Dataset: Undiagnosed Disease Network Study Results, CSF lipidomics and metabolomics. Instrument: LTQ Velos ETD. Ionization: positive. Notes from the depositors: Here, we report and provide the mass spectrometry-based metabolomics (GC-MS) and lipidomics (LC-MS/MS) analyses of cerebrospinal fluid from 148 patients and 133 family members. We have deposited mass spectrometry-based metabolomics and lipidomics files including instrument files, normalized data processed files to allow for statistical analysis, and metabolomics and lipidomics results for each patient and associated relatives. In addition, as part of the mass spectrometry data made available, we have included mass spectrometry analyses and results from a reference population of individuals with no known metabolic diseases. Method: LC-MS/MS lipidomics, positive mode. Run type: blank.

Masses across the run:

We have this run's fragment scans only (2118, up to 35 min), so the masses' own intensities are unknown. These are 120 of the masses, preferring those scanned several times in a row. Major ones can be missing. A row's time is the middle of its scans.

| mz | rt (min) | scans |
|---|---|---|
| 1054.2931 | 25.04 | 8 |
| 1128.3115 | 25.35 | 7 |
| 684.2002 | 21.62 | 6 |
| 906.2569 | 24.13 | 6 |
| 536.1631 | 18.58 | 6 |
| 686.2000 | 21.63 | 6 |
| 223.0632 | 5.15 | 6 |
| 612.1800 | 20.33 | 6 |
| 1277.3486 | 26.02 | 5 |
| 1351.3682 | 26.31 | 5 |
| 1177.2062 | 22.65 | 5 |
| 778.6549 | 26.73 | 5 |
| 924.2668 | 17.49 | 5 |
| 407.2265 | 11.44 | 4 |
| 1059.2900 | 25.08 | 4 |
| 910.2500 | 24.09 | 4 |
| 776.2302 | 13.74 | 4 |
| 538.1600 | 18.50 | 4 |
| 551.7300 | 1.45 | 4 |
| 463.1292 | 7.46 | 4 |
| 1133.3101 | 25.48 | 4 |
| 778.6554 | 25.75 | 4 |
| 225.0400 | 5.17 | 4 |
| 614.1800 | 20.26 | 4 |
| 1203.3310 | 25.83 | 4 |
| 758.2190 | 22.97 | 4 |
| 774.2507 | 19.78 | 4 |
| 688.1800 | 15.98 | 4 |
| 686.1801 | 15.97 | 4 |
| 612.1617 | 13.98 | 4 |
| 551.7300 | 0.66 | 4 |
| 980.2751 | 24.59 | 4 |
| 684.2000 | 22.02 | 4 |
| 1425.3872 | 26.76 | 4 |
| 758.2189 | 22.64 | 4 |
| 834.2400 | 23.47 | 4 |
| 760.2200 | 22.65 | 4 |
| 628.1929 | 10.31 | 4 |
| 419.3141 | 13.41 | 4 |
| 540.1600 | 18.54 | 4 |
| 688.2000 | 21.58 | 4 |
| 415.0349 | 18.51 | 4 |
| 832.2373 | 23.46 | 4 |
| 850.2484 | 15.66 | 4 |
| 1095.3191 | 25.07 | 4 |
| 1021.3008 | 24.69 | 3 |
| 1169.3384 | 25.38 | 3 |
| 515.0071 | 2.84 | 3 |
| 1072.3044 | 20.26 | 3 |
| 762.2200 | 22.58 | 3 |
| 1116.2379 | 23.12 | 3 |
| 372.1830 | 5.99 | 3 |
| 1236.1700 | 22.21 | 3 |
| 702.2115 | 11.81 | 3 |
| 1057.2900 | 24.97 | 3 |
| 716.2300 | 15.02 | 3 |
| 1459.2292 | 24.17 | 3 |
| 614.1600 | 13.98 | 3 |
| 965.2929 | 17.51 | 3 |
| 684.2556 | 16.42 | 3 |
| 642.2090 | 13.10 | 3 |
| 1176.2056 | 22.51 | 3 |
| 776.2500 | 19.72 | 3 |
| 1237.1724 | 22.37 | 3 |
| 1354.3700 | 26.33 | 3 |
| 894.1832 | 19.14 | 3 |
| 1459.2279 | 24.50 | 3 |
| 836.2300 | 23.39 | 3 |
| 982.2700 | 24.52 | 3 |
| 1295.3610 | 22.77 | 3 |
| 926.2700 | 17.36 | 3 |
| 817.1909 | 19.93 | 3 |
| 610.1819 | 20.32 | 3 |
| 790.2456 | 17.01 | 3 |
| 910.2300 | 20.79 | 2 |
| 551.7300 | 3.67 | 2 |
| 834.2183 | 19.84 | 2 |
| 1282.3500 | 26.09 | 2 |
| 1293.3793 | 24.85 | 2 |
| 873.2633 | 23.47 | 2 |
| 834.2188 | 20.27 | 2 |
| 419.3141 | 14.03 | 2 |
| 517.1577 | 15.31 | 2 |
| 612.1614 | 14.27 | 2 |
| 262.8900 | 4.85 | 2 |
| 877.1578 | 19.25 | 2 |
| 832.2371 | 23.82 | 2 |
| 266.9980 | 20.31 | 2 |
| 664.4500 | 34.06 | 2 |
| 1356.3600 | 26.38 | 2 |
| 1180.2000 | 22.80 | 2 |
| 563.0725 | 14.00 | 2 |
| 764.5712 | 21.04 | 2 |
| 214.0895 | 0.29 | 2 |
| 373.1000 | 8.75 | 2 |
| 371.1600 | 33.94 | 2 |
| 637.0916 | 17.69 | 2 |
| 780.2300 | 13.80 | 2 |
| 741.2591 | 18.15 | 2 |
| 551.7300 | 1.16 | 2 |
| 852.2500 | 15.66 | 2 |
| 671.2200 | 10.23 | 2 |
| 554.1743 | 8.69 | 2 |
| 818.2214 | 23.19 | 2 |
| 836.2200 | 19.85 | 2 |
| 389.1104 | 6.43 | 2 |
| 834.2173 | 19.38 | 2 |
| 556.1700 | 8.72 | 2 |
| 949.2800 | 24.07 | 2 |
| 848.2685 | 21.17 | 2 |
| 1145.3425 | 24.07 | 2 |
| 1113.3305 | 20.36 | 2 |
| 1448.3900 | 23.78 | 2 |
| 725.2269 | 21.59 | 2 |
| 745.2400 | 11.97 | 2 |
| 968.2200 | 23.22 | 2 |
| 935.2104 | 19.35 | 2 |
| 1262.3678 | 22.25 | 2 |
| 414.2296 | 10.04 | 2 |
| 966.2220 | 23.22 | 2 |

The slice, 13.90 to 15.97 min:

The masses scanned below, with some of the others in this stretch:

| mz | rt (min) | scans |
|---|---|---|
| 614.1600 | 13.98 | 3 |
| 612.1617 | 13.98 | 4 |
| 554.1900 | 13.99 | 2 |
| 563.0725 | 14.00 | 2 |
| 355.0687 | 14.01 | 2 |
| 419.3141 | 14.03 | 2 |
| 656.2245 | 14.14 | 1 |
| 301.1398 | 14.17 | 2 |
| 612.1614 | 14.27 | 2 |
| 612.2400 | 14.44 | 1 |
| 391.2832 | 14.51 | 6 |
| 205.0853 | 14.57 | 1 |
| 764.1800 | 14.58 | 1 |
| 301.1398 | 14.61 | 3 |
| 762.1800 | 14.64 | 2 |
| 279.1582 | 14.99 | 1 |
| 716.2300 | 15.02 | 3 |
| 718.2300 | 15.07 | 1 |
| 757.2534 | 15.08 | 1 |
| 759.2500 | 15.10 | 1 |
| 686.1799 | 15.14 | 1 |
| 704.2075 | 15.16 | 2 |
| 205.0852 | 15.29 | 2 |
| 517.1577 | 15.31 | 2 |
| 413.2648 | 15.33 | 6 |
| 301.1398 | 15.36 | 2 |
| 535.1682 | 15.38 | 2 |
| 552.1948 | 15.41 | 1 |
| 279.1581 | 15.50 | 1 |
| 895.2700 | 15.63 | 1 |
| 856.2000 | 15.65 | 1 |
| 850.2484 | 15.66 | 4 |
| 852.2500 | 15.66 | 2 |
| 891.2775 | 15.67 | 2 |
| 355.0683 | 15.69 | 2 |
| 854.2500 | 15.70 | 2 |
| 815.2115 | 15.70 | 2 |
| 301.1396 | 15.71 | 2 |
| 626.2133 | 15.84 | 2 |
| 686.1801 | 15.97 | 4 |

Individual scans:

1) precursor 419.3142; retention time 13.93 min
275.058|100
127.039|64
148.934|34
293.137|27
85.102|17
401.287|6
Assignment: Tentative composition C26H43O4+. This scan alone may not settle the call. Some main peaks are unassigned, so the spectrum may be mixed.

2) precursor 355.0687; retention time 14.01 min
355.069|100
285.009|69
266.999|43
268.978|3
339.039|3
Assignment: Likely siloxane background ion. Confidence 0.95.

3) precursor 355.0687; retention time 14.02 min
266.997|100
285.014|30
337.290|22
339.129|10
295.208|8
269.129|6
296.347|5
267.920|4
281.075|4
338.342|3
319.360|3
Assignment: Likely siloxane background ion. This scan alone may not settle the call. Confidence 0.93.

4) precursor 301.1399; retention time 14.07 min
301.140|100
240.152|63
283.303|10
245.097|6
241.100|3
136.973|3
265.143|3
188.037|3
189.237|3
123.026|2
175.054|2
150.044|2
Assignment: Composition C16H22NaO4+; not identified further. This ion alone may not settle the call.

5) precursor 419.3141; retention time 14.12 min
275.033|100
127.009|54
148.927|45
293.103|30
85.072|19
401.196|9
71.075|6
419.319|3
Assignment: Tentative composition C26H43O4+. This scan alone may not settle the call. Some main peaks are unassigned, so the spectrum may be mixed.

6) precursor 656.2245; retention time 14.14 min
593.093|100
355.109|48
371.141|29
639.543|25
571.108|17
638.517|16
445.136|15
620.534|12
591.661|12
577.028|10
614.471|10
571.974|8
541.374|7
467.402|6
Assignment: Likely siloxane background ion. This scan alone may not settle the call. Confidence 0.93.

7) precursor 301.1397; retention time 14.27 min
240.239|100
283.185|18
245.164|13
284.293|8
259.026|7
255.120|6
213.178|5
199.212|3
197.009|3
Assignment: Composition C16H22NaO4+; not identified further. This ion alone may not settle the call.

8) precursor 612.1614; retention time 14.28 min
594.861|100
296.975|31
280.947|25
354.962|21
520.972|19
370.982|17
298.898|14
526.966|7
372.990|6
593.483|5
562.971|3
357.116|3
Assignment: Likely siloxane background ion. This scan alone may not settle the call. Confidence 0.93.

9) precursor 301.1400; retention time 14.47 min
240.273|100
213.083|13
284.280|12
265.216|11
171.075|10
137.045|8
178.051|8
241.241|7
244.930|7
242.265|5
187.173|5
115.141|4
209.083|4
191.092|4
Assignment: Composition C16H22NaO4+; not identified further. This ion alone may not settle the call.

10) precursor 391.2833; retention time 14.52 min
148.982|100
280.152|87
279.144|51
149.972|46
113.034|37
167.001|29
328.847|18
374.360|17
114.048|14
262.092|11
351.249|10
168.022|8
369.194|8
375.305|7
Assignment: Tentative composition C24H39O4+. This scan alone may not settle the call. Some main peaks are unassigned, so the spectrum may be mixed.

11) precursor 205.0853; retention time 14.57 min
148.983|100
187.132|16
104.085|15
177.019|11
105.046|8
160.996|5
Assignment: Tentative composition C12H13O3+. This scan alone may not settle the call. Some main peaks are unassigned, so the spectrum may be mixed.

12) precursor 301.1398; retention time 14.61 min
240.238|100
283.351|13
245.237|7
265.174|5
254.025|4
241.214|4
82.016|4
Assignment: Composition C16H22NaO4+; not identified further. This ion alone may not settle the call.

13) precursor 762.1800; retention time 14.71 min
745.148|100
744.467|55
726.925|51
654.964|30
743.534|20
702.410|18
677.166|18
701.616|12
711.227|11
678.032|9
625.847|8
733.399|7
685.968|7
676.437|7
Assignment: Likely siloxane background ion. This scan alone may not settle the call. Confidence 0.92.

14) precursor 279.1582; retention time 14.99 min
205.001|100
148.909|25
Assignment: Composition C16H23O4+; not identified further. This scan alone may not settle the call. Some main peaks are unassigned, so the spectrum may be mixed.

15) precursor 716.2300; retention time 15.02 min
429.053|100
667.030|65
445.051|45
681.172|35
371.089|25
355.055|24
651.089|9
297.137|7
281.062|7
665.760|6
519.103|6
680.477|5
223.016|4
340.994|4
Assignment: Likely siloxane background ion. This scan alone may not settle the call. Confidence 0.93.

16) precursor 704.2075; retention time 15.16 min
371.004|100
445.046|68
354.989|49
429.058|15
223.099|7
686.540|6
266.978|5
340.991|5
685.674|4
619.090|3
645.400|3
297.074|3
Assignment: Likely siloxane background ion. This scan alone may not settle the call. Confidence 0.93.

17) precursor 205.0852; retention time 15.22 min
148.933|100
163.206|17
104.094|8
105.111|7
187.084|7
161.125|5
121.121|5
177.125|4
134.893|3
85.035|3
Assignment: Tentative composition C12H13O3+. This scan alone may not settle the call. Some main peaks are unassigned, so the spectrum may be mixed.

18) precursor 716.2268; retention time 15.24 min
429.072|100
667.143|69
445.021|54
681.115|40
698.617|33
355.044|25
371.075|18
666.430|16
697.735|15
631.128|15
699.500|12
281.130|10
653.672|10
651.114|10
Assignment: Likely siloxane background ion. This scan alone may not settle the call. Confidence 0.93.

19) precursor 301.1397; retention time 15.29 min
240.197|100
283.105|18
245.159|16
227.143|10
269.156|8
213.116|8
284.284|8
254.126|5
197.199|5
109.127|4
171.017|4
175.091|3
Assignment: Composition C16H22NaO4+; not identified further. This ion alone may not settle the call.

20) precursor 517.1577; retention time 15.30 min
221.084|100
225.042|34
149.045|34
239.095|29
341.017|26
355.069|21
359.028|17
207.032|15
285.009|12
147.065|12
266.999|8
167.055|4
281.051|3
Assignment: Likely siloxane background ion. Confidence 0.95.

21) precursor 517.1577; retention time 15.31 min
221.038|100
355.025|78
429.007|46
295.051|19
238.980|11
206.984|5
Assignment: Likely siloxane background ion. This scan alone may not settle the call. Confidence 0.93.

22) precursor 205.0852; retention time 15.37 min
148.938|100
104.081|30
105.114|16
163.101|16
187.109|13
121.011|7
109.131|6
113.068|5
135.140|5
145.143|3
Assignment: Tentative composition C12H13O3+. This scan alone may not settle the call. Some main peaks are unassigned, so the spectrum may be mixed.

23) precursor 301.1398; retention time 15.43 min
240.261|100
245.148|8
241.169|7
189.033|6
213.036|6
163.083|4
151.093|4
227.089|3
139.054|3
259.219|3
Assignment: Composition C16H22NaO4+; not identified further. This ion alone may not settle the call.

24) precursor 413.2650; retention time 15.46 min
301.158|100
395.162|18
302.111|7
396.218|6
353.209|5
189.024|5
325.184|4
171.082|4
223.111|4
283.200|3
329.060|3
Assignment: Tentative composition C24H38NaO4+. This ion alone may not settle the call.

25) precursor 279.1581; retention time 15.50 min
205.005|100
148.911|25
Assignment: Composition C16H23O4+; not identified further. This scan alone may not settle the call. Some main peaks are unassigned, so the spectrum may be mixed.

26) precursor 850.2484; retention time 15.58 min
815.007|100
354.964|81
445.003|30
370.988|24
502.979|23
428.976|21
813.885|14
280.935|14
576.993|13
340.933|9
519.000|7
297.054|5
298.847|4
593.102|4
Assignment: Likely siloxane background ion. This scan alone may not settle the call. Confidence 0.93.

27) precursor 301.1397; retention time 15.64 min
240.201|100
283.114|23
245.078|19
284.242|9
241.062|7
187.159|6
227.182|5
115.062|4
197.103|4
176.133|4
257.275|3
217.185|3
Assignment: Composition C16H22NaO4+; not identified further. This ion alone may not settle the call.

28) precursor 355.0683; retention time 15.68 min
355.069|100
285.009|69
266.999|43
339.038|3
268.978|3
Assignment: Likely siloxane background ion. Confidence 0.95.

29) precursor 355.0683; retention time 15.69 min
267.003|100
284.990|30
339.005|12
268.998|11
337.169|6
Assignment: Likely siloxane background ion. This scan alone may not settle the call. Confidence 0.93.

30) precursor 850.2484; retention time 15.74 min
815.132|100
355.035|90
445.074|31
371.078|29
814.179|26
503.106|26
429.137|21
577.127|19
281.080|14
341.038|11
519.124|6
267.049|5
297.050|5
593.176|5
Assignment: Likely siloxane background ion. This scan alone may not settle the call. Confidence 0.91.

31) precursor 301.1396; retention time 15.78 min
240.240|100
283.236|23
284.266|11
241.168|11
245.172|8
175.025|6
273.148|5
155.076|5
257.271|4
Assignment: Tentative composition C16H22NaO4+. This ion alone may not settle the call.

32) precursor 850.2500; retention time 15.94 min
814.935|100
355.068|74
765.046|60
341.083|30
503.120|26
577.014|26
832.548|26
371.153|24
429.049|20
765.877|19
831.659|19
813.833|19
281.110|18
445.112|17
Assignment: Likely siloxane background ion. This scan alone may not settle the call. Confidence 0.93.

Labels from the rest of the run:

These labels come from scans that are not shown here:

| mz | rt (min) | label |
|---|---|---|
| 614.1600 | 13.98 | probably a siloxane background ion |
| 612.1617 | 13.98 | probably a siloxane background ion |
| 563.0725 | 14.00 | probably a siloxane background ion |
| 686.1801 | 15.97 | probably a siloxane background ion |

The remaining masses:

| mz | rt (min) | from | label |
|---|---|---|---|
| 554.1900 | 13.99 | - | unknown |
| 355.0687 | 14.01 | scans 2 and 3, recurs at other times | probably a siloxane background ion (perhaps background, or a peak's tail) |
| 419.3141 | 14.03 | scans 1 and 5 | tentatively C26H43O4+ (the spectrum may be mixed) |
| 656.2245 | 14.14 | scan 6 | probably a siloxane background ion |
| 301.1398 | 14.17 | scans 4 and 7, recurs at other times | probably C16H22NaO4+ (perhaps background, or a peak's tail) |
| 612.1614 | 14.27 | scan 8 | probably a siloxane background ion |
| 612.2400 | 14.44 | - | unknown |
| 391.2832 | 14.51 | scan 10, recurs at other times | tentatively C24H39O4+ (the spectrum may be mixed) (perhaps background, or a peak's tail) |
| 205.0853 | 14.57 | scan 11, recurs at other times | tentatively C12H13O3+ (the spectrum may be mixed) (perhaps background, or a peak's tail) |
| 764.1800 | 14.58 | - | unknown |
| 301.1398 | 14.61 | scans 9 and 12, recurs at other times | probably C16H22NaO4+ (perhaps background, or a peak's tail) |
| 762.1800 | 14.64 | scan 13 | probably a siloxane background ion |
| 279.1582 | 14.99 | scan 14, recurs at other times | probably C16H23O4+ (the spectrum may be mixed) (perhaps background, or a peak's tail) |
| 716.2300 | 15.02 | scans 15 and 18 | probably a siloxane background ion |
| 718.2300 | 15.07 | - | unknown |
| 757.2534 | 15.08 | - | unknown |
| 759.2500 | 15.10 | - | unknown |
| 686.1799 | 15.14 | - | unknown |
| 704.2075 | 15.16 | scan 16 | probably a siloxane background ion |
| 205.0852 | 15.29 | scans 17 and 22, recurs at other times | tentatively C12H13O3+ (the spectrum may be mixed) (perhaps background, or a peak's tail) |
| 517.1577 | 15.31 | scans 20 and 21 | probably a siloxane background ion |
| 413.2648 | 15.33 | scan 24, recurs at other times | tentatively C24H38NaO4+ (perhaps background, or a peak's tail) |
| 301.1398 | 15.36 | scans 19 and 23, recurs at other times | probably C16H22NaO4+ (perhaps background, or a peak's tail) |
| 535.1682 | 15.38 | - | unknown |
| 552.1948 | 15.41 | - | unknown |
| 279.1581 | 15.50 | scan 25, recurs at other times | probably C16H23O4+ (the spectrum may be mixed) (perhaps background, or a peak's tail) |
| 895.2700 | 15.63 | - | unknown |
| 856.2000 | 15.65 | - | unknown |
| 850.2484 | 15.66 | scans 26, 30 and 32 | probably a siloxane background ion |
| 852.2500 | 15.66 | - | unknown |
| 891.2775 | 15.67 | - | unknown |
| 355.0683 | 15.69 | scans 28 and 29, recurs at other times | probably a siloxane background ion (perhaps background, or a peak's tail) |
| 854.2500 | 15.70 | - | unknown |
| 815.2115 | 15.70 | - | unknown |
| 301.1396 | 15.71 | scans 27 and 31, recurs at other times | probably C16H22NaO4+ (perhaps background, or a peak's tail) |
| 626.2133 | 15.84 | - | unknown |